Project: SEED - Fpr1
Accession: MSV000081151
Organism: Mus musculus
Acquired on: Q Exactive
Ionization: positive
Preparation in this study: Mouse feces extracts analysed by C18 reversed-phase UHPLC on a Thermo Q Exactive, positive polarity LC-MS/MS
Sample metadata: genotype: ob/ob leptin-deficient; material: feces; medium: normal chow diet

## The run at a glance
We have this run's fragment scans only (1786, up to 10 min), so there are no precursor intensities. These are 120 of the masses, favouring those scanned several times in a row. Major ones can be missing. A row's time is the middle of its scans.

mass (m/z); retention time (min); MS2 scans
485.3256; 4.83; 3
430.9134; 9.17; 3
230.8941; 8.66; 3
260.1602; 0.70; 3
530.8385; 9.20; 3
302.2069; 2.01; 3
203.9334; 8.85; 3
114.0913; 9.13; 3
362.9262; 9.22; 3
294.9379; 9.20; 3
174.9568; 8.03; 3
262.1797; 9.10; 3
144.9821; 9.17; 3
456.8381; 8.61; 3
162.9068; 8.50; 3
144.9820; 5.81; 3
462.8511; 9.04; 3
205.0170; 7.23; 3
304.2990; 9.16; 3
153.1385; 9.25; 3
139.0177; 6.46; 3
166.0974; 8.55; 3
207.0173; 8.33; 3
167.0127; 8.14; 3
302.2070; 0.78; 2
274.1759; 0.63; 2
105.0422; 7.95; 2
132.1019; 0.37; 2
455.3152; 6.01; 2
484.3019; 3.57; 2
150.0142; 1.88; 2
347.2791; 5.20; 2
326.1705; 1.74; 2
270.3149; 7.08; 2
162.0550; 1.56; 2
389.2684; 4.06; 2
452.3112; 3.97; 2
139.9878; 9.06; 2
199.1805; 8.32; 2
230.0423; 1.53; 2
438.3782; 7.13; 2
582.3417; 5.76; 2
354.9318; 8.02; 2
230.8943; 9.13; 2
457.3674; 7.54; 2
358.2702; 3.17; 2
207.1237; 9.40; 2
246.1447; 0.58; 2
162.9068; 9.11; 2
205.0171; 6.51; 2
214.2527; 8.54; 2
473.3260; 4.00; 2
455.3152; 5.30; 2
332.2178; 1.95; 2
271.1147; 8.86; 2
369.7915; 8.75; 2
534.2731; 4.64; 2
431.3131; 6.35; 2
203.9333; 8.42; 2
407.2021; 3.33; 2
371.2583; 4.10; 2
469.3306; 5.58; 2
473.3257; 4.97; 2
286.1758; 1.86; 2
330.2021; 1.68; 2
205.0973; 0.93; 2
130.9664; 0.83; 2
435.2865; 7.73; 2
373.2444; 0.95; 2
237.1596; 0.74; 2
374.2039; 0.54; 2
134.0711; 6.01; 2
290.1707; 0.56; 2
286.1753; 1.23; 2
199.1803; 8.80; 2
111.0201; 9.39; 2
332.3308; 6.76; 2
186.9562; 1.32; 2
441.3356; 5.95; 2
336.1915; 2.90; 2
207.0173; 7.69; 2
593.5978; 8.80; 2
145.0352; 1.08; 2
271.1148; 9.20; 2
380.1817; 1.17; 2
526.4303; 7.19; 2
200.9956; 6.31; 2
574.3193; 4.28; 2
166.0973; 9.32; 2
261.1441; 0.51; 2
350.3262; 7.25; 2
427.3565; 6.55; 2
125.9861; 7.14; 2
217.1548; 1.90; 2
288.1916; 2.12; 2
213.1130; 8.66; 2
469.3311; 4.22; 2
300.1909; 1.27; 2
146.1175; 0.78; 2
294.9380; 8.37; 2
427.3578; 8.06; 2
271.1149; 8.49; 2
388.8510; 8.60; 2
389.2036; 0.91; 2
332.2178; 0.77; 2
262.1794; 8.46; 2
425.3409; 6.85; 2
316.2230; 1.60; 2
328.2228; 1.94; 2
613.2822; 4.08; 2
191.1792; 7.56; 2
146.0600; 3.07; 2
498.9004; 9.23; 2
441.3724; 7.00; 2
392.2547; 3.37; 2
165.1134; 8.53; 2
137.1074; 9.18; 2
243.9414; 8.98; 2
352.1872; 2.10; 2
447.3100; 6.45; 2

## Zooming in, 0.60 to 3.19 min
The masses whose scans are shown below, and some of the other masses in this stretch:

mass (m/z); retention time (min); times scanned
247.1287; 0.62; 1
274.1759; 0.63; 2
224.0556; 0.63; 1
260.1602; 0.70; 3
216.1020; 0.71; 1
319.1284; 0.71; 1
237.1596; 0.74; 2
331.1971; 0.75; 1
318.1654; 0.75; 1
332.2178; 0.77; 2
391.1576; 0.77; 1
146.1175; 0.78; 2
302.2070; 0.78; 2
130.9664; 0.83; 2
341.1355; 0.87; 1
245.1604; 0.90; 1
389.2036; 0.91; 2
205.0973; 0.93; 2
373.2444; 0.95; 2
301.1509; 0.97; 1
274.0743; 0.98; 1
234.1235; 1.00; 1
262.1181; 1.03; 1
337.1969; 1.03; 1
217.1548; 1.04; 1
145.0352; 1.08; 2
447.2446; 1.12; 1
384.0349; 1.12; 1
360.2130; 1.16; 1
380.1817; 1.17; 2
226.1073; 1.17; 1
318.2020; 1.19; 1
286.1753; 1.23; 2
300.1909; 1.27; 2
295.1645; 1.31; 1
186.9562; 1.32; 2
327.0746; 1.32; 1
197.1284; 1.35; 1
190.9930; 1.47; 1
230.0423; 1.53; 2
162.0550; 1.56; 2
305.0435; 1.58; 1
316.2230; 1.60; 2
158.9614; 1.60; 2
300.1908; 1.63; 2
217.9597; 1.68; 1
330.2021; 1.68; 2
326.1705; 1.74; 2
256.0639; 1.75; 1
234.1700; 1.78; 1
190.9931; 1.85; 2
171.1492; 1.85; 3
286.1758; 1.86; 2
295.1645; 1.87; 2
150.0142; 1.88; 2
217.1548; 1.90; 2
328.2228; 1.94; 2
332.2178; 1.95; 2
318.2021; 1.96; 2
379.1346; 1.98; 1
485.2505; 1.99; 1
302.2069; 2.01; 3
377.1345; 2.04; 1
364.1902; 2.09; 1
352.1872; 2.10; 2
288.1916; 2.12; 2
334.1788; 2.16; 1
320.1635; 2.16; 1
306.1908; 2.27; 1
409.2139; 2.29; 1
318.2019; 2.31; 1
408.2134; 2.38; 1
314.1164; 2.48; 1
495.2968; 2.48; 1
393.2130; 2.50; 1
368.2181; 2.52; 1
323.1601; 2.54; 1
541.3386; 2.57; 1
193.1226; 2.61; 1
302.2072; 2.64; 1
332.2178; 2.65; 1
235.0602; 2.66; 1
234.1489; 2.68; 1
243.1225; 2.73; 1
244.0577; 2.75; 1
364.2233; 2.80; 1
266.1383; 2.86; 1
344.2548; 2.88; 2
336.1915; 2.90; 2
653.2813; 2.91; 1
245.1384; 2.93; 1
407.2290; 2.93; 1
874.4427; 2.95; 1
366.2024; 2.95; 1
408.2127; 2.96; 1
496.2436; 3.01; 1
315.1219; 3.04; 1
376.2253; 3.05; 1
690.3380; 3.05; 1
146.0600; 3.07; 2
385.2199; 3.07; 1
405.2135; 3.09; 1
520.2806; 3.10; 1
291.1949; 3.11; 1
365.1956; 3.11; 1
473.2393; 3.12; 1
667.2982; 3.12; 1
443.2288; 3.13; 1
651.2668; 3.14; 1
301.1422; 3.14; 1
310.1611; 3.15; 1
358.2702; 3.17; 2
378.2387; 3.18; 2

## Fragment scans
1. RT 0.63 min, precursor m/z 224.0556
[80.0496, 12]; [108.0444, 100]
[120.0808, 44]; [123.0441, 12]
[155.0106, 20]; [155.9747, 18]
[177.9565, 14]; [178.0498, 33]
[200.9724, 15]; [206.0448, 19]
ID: Best ion formula, uncertain: C10H10NO5+.
Fragment ions:
  206.0448 = C10H8NO4+
  178.0498 = C9H8NO3+
  123.0441 = C7H7O2+
  108.0444 = C6H6NO+
  80.0496 = C5H6N+

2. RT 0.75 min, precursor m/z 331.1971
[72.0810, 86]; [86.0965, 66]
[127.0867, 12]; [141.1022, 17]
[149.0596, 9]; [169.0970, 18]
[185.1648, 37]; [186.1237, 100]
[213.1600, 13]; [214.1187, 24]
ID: [M+H]+ of C14H26N4O5; a weak lead is Asn-Val-Val, CC(C)C(NC(=O)C(NC(=O)C(N)CC(N)=O)C(C)C)C(=O)O or something close to it. Class: Polypeptides.
Possible structures for C14H26N4O5 [M+H]+ (probability):
  Asn-Val-Val, CC(C)C(NC(=O)C(NC(=O)C(N)CC(N)=O)C(C)C)C(=O)O (0.37)
  not listed (0.63)
Fragment ions:
  214.1187 = C9H16N3O3+
  213.1600 = C11H21N2O2+
  186.1237 = C8H16N3O2+
  185.1648 = C10H21N2O+
  169.0970 = C8H13N2O2+
  149.0596 = C9H9O2+
  141.1022 = C7H13N2O+
  127.0867 = C6H11N2O+
  86.0965 = C5H12N+
  72.0810 = C4H10N+

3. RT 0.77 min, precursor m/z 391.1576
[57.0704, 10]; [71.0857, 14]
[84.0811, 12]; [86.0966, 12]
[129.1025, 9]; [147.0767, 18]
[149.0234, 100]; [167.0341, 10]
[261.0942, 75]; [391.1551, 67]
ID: Fragments with one fitting formula: 147.0767 C5H11N2O3+, 129.1025 C6H13N2O+, 86.0966 C5H12N+, 84.0811 C5H10N+, 71.0857 C5H11+, 57.0704 C4H9+. No confident formula. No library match.

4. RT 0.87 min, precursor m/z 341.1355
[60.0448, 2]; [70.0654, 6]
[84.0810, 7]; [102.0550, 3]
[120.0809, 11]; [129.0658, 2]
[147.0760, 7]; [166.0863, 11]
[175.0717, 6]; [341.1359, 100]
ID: Fragments with one fitting formula: 147.0760 C5H11N2O3+, 129.0658 C5H9N2O2+, 120.0809 C8H10N+, 102.0550 C4H8NO2+, 84.0810 C5H10N+, 70.0654 C4H8N+, 60.0448 C2H6NO+. Possible markers: 120.0809 (phenylalanine immonium), 84.0810 (lysine or pipecolate immonium), 70.0654 (proline immonium). Ranked ion formulas (unconfirmed): C16H17N6O3+ 0.21; C15H21N2O7+ 0.14. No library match.

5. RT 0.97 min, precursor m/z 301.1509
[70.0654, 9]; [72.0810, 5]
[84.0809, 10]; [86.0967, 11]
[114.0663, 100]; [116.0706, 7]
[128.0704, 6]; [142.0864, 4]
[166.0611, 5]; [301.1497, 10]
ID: Ion C12H21N4O5+, likely [M+H]+ of C12H20N4O5; structure open.
Fragment ions:
  301.1497 = C12H21N4O5+ precursor
  166.0611 = C7H8N3O2+
  142.0864 = C7H12NO2+
  128.0704 = C6H10NO2+
  114.0663 = C4H8N3O+
  86.0967 = C5H12N+
  84.0809 = C5H10N+
  72.0810 = C4H10N+
  70.0654 = C4H8N+

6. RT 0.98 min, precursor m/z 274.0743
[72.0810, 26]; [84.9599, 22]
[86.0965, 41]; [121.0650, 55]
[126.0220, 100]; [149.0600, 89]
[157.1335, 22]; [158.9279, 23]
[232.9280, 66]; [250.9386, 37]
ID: Best ion formula, uncertain: C11H16NO5S+. The call may need more than this one scan.
Possible structures for C11H15NO5S [M+H]+ (probability):
  O=C(CCc1cccc(O)c1)NCCS(=O)(=O)O (in silico) (0.14)
  not listed (0.86)
Fragment ions:
  149.0600 = C9H9O2+
  126.0220 = C2H8NO3S+
  121.0650 = C8H9O+
  86.0965 = C5H12N+
  72.0810 = C4H10N+

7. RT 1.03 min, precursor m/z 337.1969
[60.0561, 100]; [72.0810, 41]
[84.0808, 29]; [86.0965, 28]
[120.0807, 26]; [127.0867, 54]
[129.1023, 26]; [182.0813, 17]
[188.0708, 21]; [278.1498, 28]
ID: Fragments with one fitting formula: 129.1023 C6H13N2O+, 127.0867 C6H11N2O+, 120.0807 C8H10N+, 86.0965 C5H12N+, 84.0808 C5H10N+, 72.0810 C4H10N+. Possible markers: 120.0807 (phenylalanine immonium), 86.0965 (leucine or isoleucine immonium), 84.0808 (lysine or pipecolate immonium). No confident formula. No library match.

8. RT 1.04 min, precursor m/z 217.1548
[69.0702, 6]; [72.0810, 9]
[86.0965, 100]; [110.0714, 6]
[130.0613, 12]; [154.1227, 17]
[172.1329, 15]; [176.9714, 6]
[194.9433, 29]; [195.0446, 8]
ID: Ion C10H21N2O3+, likely [M+H]+ of C10H20N2O3; structure open. Class: Carboxylic acids and derivatives.
Fragment ions:
  172.1329 = C9H18NO2+
  154.1227 = C9H16NO+
  86.0965 = C5H12N+
  72.0810 = C4H10N+
  69.0702 = C5H9+

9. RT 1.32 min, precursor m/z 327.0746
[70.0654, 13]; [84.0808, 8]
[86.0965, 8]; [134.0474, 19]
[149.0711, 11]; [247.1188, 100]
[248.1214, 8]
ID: Mass differences fit SO3 to 247.1188. Fragments with one fitting formula: 86.0965 C5H12N+, 84.0808 C5H10N+, 70.0654 C4H8N+. Ranked ion formulas (unconfirmed): C12H15N4O5S+ 0.08. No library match.

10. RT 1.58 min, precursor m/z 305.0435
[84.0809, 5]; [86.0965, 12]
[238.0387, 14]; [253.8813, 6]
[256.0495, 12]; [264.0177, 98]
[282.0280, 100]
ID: Fragments with one fitting formula: 86.0965 C5H12N+, 84.0809 C5H10N+. No confident formula. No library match.

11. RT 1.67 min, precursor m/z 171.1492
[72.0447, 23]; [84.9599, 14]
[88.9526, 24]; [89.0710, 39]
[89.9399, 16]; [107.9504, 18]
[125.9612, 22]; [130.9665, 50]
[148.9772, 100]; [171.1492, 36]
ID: Best ion formula, uncertain: C9H19N2O+. Much of the strong signal is not assigned to this ion.

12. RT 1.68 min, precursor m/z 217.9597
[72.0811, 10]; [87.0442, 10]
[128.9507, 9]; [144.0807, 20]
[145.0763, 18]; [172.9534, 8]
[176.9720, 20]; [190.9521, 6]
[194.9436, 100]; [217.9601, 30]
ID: Likely inorganic or metal-containing ion.

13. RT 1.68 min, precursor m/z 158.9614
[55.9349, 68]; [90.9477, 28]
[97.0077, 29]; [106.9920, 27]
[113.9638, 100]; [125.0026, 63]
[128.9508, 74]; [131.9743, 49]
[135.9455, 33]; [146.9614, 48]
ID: Likely salt cluster ion.

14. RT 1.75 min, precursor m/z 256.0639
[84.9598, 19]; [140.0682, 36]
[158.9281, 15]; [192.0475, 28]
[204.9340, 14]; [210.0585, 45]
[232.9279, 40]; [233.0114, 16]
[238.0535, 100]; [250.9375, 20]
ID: Mass differences fit H2O to 238.0535, CH2O2 to 210.0585, CH2O2 + H2O to 192.0475. No confident formula. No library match.

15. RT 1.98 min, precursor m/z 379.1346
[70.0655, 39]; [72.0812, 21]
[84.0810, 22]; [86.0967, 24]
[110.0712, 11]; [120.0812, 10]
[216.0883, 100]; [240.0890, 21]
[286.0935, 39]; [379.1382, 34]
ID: Ion C15H19N6O6+, likely [M+H]+ of C15H18N6O6; structure open. A better scan would help confirm this.
Possible structures for C15H18N6O6 [M+H]+ (probability):
  COC(=O)NC(C(=O)O)C(O)Cc1c(C)nc2n(C)c3nc[nH]c3c(=O)n12 (in silico) (0.16)
  not listed (0.84)
Fragment ions:
  379.1382 = C15H19N6O6+ precursor
  286.0935 = C13H12N5O3+
  216.0883 = C10H10N5O+
  120.0812 = C8H10N+
  110.0712 = C5H8N3+
  86.0967 = C5H12N+
  84.0810 = C5H10N+
  72.0812 = C4H10N+
  70.0655 = C4H8N+

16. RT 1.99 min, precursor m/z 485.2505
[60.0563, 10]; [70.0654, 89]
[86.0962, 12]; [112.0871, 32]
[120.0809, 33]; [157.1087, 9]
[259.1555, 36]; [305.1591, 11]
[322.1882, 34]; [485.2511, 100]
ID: [M+H]+ of C24H32N6O5; probably Arg-Phe-Tyr, NC(N)=NCCCC(N)C(=O)NC(Cc1ccccc1)C(=O)NC(Cc1ccc(O)cc1)C(=O)O or a near isomer. Class: Polypeptides.
Fragment ions:
  485.2511 = C24H33N6O5+ precursor
  322.1882 = C15H24N5O3+
  259.1555 = C14H19N4O+
  157.1087 = C6H13N4O+
  120.0809 = C8H10N+
  112.0871 = C5H10N3+
  86.0962 = C5H12N+
  70.0654 = C4H8N+

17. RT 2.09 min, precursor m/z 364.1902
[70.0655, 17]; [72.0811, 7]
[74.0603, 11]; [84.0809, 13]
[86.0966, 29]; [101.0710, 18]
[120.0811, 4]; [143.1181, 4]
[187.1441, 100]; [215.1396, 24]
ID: [M+H]+ of C15H29N3O5S; a weak lead is Ile-Thr-Met, CCC(C)C(N)C(=O)NC(C(=O)NC(CCSC)C(=O)O)C(C)O or something close to it.
Fragment ions:
  215.1396 = C10H19N2O3+
  187.1441 = C9H19N2O2+
  143.1181 = C7H15N2O+
  120.0811 = C8H10N+
  101.0710 = C4H9N2O+
  86.0966 = C5H12N+
  84.0809 = C5H10N+
  74.0603 = C3H8NO+
  72.0811 = C4H10N+
  70.0655 = C4H8N+

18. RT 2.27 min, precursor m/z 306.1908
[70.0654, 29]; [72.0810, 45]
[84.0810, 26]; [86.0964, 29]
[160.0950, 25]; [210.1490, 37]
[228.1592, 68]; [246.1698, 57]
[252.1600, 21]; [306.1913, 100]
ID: Ion C14H28NO6+, likely [M+H]+ of C14H27NO6; structure open.
Fragment ions:
  306.1913 = C14H28NO6+ precursor
  252.1600 = C14H22NO3+
  246.1698 = C12H24NO4+
  228.1592 = C12H22NO3+
  210.1490 = C12H20NO2+
  86.0964 = C5H12N+
  84.0810 = C5H10N+
  72.0810 = C4H10N+
  70.0654 = C4H8N+

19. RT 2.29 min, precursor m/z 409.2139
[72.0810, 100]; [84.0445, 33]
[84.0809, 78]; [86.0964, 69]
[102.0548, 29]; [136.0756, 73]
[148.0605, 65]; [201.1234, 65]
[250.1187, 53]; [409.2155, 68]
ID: Fragments with one fitting formula: 148.0605 C5H10NO4+, 136.0756 C8H10NO+, 102.0548 C4H8NO2+, 86.0964 C5H12N+, 84.0809 C5H10N+, 84.0445 C4H6NO+, 72.0810 C4H10N+. Possible markers: 136.0756 (tyrosine immonium), 86.0964 (leucine or isoleucine immonium), 84.0809 (lysine or pipecolate immonium). No confident formula. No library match.

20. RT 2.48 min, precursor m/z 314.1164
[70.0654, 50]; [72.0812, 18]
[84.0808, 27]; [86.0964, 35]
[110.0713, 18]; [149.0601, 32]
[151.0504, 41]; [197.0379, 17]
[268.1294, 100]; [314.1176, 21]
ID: Ranked ion formulas (unconfirmed): C13H20N3O4S+ 0.55. Top candidate: [M+H]+ of C13H19N3O4S. Assuming C13H20N3O4S+: fragments: 268.1294 C12H18N3O4+, 197.0379 C8H9N2O2S+, 151.0504 C7H7N2O2+, 149.0601 C9H9O2+, 110.0713 C5H8N3+, 86.0964 C5H12N+, 84.0808 C5H10N+, 72.0812 C4H10N+, 70.0654 C4H8N+. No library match.

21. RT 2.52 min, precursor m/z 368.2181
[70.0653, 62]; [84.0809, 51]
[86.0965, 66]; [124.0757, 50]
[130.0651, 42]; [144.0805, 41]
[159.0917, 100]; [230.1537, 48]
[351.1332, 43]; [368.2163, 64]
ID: Best ion formula, uncertain: C18H30N3O5+. Another ion of the same compound would help confirm this.
Fragment ions:
  368.2163 = C18H30N3O5+ precursor
  230.1537 = C15H20NO+
  159.0917 = C10H11N2+
  144.0805 = C10H10N+
  130.0651 = C9H8N+
  124.0757 = C7H10NO+
  86.0965 = C5H12N+
  84.0809 = C5H10N+
  70.0653 = C4H8N+

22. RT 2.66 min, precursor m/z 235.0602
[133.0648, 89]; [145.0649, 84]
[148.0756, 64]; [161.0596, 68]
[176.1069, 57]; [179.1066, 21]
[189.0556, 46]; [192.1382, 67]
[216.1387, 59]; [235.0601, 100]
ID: Mass differences fit CH2O2 to 189.0556, C2H2O3 to 161.0596. No confident formula. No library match.

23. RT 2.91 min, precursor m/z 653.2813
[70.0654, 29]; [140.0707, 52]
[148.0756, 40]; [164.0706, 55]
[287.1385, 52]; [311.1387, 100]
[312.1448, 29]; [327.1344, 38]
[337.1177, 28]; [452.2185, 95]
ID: Best ion formula, uncertain: C33H41N4O10+.
Fragment ions:
  452.2185 = C25H30N3O5+
  337.1177 = C19H17N2O4+
  327.1344 = C18H19N2O4+
  311.1387 = C18H19N2O3+
  287.1385 = C16H19N2O3+
  164.0706 = C9H10NO2+
  148.0756 = C9H10NO+
  140.0707 = C7H10NO2+
  70.0654 = C4H8N+

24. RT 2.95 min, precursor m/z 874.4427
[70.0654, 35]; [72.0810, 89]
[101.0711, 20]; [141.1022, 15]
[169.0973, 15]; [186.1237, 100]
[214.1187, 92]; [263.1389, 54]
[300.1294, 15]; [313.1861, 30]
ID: Best ion formula, uncertain: C39H60N11O12+.
Fragment ions:
  263.1389 = C14H19N2O3+
  214.1187 = C9H16N3O3+
  186.1237 = C8H16N3O2+
  169.0973 = C8H13N2O2+
  141.1022 = C7H13N2O+
  101.0711 = C4H9N2O+
  72.0810 = C4H10N+
  70.0654 = C4H8N+

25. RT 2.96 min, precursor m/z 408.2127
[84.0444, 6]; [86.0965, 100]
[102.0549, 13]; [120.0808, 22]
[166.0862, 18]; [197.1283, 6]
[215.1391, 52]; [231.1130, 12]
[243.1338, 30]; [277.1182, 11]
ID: [M+H]+ of C20H29N3O6; a weak lead is Ile-Glu-Phe, CCC(C)C(N)C(=O)NC(CCC(=O)O)C(=O)NC(Cc1ccccc1)C(=O)O or something close to it.
Possible structures for C20H29N3O6 [M+H]+ (probability):
  Ile-Glu-Phe, CCC(C)C(N)C(=O)NC(CCC(=O)O)C(=O)NC(Cc1ccccc1)C(=O)O (0.34)
  Leu-Glu-Phe, CC(C)CC(N)C(=O)NC(CCC(=O)O)C(=O)NC(Cc1ccccc1)C(=O)O (0.09)
  Glu-Ile-Phe, CCC(C)C(NC(=O)C(N)CCC(=O)O)C(=O)NC(Cc1ccccc1)C(=O)O (0.04)
  not listed (0.53)
Fragment ions:
  277.1182 = C14H17N2O4+
  243.1338 = C11H19N2O4+
  231.1130 = C13H15N2O2+
  215.1391 = C10H19N2O3+
  197.1283 = C10H17N2O2+
  166.0862 = C9H12NO2+
  120.0808 = C8H10N+
  102.0549 = C4H8NO2+
  86.0965 = C5H12N+
  84.0444 = C4H6NO+

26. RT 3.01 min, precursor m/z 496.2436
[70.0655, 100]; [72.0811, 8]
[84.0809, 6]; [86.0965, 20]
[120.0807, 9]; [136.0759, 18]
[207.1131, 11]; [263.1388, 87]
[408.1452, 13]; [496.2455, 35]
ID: Best ion formula, uncertain: C27H34N3O6+. A better scan would help confirm this.
Fragment ions:
  496.2455 = C27H34N3O6+ precursor
  408.1452 = C23H22NO6+
  263.1388 = C14H19N2O3+
  207.1131 = C11H15N2O2+
  136.0759 = C8H10NO+
  120.0807 = C8H10N+
  86.0965 = C5H12N+
  84.0809 = C5H10N+
  72.0811 = C4H10N+
  70.0655 = C4H8N+

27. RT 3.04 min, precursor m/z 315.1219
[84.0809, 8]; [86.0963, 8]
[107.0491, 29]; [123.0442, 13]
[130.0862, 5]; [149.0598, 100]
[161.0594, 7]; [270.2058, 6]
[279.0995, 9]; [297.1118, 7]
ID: Ion C18H19O5+, likely [M+H]+ of C18H18O5; structure open. Class: Furanoid lignans.
Possible structures for C18H18O5 [M+H]+ (probability):
  4-Hydroxyenterolactone, O=C1OCC(Cc2cccc(O)c2)C1Cc1ccc(O)c(O)c1 (0.23)
  4'-Hydroxyenterolactone, O=C1OCC(Cc2ccc(O)c(O)c2)C1Cc1cccc(O)c1 (0.20)
  5-Hydroxyenterolactone, O=C1OCC(Cc2cccc(O)c2)C1Cc1cc(O)cc(O)c1 (0.06)
  2'-Hydroxyenterolactone, O=C1OCC(Cc2cccc(O)c2O)C1Cc1cccc(O)c1 (0.05)
  not listed (0.46)
Fragment ions:
  297.1118 = C18H17O4+
  161.0594 = C10H9O2+
  149.0598 = C9H9O2+
  123.0442 = C7H7O2+
  107.0491 = C7H7O+

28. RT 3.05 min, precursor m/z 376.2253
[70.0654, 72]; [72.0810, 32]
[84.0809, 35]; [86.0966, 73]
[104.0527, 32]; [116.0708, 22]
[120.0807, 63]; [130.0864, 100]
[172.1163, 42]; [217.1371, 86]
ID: Ion C17H34N3O4S+, likely [M+H]+ of C17H33N3O4S; structure open. A better scan would help confirm this.
Fragment ions:
  217.1371 = C10H21N2OS+
  172.1163 = C9H18NS+
  130.0864 = C6H12NO2+
  120.0807 = C8H10N+
  116.0708 = C5H10NO2+
  104.0527 = C4H10NS+
  86.0966 = C5H12N+
  84.0809 = C5H10N+
  72.0810 = C4H10N+
  70.0654 = C4H8N+

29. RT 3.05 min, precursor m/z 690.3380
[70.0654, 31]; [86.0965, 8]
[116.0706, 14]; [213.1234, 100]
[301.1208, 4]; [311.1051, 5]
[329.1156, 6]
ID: Ion C30H52N5O11S+, likely [M+H]+ of C30H51N5O11S; structure open.
Possible structures for C30H51N5O11S [M+H]+ (probability):
  CSCCC(NCC(=O)C(O)C(O)C(O)CO)C(=O)NC(C)C(=O)NC(CC(C)C)C(=O)N1CCCC1C(=O)N1CCCC1C(=O)O (in silico) (0.20)
  not listed (0.80)
Fragment ions:
  329.1156 = C14H21N2O5S+
  213.1234 = C10H17N2O3+
  116.0706 = C5H10NO2+
  86.0965 = C5H12N+
  70.0654 = C4H8N+

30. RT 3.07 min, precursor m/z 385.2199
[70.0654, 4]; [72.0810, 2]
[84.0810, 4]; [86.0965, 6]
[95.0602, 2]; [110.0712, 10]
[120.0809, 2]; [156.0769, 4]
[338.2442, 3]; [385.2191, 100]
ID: Fragments with one fitting formula: 156.0769 C6H10N3O2+, 120.0809 C8H10N+, 110.0712 C5H8N3+, 95.0602 C5H7N2+, 86.0965 C5H12N+, 84.0810 C5H10N+, 72.0810 C4H10N+, 70.0654 C4H8N+. Possible markers: 120.0809 (phenylalanine immonium), 110.0712 (histidine immonium), 86.0965 (leucine or isoleucine immonium). No confident formula. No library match.

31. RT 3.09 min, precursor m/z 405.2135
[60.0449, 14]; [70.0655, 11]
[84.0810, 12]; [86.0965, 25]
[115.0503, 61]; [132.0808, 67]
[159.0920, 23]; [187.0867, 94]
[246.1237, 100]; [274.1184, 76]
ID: [M+H]+ of C20H28N4O5; a weak lead is CCC(C)C(NC(=O)C(Cc1c[nH]c2ccccc12)NC(=O)C(N)CO)C(=O)O or something close to it. Class: Carboxylic acids and derivatives.
Possible structures for C20H28N4O5 [M+H]+ (probability):
  CCC(C)C(NC(=O)C(Cc1c[nH]c2ccccc12)NC(=O)C(N)CO)C(=O)O (0.14)
  CC(C)CC(NC(=O)C(Cc1c[nH]c2ccccc12)NC(=O)C(N)CO)C(=O)O (0.10)
  not listed (0.76)
Fragment ions:
  274.1184 = C14H16N3O3+
  246.1237 = C13H16N3O2+
  187.0867 = C11H11N2O+
  159.0920 = C10H11N2+
  132.0808 = C9H10N+
  115.0503 = C4H7N2O2+
  86.0965 = C5H12N+
  84.0810 = C5H10N+
  70.0655 = C4H8N+
  60.0449 = C2H6NO+

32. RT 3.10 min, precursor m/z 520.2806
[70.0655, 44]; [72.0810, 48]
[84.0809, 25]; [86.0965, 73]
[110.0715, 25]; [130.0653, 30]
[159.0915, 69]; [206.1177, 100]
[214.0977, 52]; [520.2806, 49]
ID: Fragments with one fitting formula: 159.0915 C10H11N2+, 130.0653 C9H8N+, 110.0715 C5H8N3+, 86.0965 C5H12N+, 84.0809 C5H10N+, 72.0810 C4H10N+, 70.0655 C4H8N+. Possible markers: 159.0915 (tryptophan immonium), 130.0653 (indole methylene), 110.0715 (histidine immonium). Ranked ion formulas (unconfirmed): C30H38N3O5+ 0.21. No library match.

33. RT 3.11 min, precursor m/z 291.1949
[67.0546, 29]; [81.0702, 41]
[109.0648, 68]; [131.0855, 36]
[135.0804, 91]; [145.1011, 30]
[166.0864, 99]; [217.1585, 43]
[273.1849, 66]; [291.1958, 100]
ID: Mass differences fit H2O to 273.1849. Fragments with one fitting formula: 145.1011 C11H13+, 135.0804 C9H11O+, 131.0855 C10H11+, 109.0648 C7H9O+, 81.0702 C6H9+, 67.0546 C5H7+. No confident formula. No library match.

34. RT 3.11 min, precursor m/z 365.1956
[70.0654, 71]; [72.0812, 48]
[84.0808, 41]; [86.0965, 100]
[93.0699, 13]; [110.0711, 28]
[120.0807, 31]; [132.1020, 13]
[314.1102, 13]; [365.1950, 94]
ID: Fragments with one fitting formula: 132.1020 C6H14NO2+, 120.0807 C8H10N+, 110.0711 C5H8N3+, 93.0699 C7H9+, 86.0965 C5H12N+, 84.0808 C5H10N+, 72.0812 C4H10N+, 70.0654 C4H8N+. Possible markers: 120.0807 (phenylalanine immonium), 110.0711 (histidine immonium), 86.0965 (leucine or isoleucine immonium). No confident formula. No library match.

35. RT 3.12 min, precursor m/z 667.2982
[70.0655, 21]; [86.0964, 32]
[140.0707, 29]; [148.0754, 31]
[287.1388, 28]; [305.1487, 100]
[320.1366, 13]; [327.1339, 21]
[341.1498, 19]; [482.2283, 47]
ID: Ion C34H43N4O10+, likely [M+H]+ of C34H42N4O10; structure open.
Possible structures for C34H42N4O10 [M+H]+ (probability):
  COC(=O)C1C(=O)c2c([nH]c(CC3NC(=O)C(C)=C3CCO)c2C)C1c1[nH]c(CC2NC(=O)C(C(O)CO)=C2C)c(C)c1CCC(=O)O (in silico) (0.07)
  Cc1c(C=O)[nH]c(Cc2[nH]c3c(c2C)C(=O)C(C(=O)O)C3c2[nH]c(CC3NC(=O)C(C(O)CO)C3C)c(C)c2CCC(=O)O)c1CCO (in silico) (0.03)
  not listed (0.90)
Fragment ions:
  482.2283 = C26H32N3O6+
  341.1498 = C19H21N2O4+
  327.1339 = C18H19N2O4+
  320.1366 = C16H20N2O5+•
  305.1487 = C16H21N2O4+
  287.1388 = C16H19N2O3+
  148.0754 = C9H10NO+
  140.0707 = C7H10NO2+
  86.0964 = C5H12N+
  70.0655 = C4H8N+

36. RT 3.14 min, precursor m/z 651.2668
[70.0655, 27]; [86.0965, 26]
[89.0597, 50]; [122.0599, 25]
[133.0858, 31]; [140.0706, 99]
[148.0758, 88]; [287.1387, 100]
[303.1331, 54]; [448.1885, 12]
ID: Best ion formula, uncertain: C33H39N4O10+.
Fragment ions:
  303.1331 = C16H19N2O4+
  287.1387 = C16H19N2O3+
  148.0758 = C9H10NO+
  140.0706 = C7H10NO2+
  133.0858 = C6H13O3+
  122.0599 = C7H8NO+
  89.0597 = C4H9O2+
  86.0965 = C5H12N+
  70.0655 = C4H8N+

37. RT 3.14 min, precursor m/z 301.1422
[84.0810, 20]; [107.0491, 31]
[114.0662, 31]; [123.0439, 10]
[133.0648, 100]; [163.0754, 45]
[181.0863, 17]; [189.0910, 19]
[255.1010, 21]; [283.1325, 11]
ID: Mass differences fit H2O to 283.1325, C2H6O to 255.1010. Fragments with one fitting formula: 123.0439 C7H7O2+, 114.0662 C4H8N3O+, 107.0491 C7H7O+, 84.0810 C5H10N+. Possible markers: 84.0810 (lysine or pipecolate immonium). No confident formula. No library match.

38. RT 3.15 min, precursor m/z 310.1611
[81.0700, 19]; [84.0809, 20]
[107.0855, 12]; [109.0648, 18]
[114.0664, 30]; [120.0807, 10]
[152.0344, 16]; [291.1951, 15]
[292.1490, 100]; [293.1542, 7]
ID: Best ion formula, uncertain: C14H25NNaO5+. Another ion of the same compound would help confirm this.

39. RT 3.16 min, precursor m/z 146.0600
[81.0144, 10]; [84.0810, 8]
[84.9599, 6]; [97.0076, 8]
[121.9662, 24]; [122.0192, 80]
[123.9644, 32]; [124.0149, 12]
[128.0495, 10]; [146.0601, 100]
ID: Best ion formula, uncertain: C9H8NO+. Much of the strong signal is not assigned to this ion.

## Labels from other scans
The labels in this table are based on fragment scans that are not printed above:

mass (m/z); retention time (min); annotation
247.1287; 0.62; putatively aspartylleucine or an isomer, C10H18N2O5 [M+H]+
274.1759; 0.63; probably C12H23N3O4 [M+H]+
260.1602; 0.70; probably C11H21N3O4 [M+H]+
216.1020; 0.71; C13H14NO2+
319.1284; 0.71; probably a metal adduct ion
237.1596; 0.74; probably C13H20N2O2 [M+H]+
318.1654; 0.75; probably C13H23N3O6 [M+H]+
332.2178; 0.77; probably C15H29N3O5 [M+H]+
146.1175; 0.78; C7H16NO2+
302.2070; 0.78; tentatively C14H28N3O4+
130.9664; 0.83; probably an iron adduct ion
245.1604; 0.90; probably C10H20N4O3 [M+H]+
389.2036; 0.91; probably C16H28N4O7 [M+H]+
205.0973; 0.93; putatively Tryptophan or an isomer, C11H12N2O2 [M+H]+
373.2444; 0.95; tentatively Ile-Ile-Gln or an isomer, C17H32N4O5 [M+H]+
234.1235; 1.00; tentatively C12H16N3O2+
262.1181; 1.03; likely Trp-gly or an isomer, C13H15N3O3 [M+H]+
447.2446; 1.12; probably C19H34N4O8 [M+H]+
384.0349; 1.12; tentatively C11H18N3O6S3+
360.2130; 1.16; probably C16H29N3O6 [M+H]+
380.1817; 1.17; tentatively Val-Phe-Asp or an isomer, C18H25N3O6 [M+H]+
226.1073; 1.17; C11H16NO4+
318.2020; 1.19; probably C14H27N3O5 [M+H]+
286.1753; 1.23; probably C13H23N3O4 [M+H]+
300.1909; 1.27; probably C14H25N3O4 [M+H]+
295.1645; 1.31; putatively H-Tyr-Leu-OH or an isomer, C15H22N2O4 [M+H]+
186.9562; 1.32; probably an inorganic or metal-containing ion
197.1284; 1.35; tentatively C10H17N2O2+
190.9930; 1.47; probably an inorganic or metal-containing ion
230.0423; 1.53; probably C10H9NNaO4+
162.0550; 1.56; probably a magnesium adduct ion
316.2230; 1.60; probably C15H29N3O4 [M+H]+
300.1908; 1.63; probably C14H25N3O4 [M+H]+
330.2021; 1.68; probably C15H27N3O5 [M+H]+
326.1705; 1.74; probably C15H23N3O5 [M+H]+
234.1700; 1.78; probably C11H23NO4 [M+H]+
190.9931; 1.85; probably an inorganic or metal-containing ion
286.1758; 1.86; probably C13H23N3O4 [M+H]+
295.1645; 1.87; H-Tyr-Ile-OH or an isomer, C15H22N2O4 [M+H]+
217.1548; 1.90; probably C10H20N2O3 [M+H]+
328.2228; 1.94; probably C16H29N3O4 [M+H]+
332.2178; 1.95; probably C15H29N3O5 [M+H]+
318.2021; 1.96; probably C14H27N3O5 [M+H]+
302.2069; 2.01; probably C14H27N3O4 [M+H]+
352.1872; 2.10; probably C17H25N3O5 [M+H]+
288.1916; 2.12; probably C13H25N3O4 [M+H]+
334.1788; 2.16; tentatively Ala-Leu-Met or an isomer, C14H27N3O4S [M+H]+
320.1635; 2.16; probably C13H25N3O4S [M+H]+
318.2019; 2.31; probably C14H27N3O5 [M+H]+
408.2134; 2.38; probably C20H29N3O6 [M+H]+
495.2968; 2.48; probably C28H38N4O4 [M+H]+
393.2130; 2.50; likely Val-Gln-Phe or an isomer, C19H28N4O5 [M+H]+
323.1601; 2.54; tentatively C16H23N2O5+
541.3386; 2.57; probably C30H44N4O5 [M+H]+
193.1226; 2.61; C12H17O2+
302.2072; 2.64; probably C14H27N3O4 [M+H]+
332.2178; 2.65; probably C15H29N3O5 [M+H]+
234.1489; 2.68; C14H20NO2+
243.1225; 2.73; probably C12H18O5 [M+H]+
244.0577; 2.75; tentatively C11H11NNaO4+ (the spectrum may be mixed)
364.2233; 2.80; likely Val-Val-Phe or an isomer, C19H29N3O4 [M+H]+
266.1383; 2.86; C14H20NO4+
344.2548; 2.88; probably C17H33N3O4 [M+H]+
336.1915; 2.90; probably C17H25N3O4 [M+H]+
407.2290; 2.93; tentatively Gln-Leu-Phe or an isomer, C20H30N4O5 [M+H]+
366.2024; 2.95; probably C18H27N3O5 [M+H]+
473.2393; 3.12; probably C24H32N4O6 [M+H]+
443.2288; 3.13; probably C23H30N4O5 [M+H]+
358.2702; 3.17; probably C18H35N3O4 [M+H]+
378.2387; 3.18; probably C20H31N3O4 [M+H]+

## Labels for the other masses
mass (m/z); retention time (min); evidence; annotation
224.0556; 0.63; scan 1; tentatively C10H10NO5+
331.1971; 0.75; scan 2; tentatively Asn-Val-Val or an isomer, C14H26N4O5 [M+H]+
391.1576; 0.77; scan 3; unassigned
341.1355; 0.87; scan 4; unassigned
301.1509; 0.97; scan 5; probably C12H20N4O5 [M+H]+
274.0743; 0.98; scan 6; tentatively C11H16NO5S+
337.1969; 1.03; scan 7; unassigned
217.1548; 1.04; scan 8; probably C10H20N2O3 [M+H]+
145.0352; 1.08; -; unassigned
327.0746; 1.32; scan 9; unassigned
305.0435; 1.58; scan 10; unassigned
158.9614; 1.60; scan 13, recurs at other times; probably a salt cluster ion (perhaps background, or a peak's tail)
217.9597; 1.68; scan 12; probably an inorganic or metal-containing ion
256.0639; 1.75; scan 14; unassigned
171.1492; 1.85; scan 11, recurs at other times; tentatively C9H19N2O+ (the spectrum may be mixed) (perhaps background, or a peak's tail)
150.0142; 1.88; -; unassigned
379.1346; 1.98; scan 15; probably C15H18N6O6 [M+H]+
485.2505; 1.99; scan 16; likely Arg-Phe-Tyr or an isomer, C24H32N6O5 [M+H]+
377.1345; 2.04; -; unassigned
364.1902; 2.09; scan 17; tentatively Ile-Thr-Met or an isomer, C15H29N3O5S [M+H]+
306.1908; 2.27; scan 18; probably C14H27NO6 [M+H]+
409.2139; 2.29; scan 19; unassigned
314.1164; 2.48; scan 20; unassigned
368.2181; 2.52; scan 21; tentatively C18H30N3O5+
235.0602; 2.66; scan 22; unassigned
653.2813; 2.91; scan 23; tentatively C33H41N4O10+
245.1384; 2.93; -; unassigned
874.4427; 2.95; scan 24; tentatively C39H60N11O12+
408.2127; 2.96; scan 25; tentatively Ile-Glu-Phe or an isomer, C20H29N3O6 [M+H]+
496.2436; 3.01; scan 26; tentatively C27H34N3O6+
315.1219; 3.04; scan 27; probably C18H18O5 [M+H]+
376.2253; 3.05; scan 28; probably C17H33N3O4S [M+H]+
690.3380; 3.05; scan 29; probably C30H51N5O11S [M+H]+
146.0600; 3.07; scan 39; tentatively C9H8NO+ (the spectrum may be mixed)
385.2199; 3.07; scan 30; unassigned
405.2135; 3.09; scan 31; tentatively CCC(C)C(NC(=O)C(Cc1c[nH]c2ccccc12)NC(=O)C(N)CO)C(=O)O or an isomer, C20H28N4O5 [M+H]+
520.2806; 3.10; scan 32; unassigned
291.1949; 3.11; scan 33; unassigned
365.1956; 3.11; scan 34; unassigned
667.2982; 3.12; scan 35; probably C34H42N4O10 [M+H]+
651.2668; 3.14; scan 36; tentatively C33H39N4O10+
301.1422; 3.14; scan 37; unassigned
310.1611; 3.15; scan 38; tentatively C14H25NNaO5+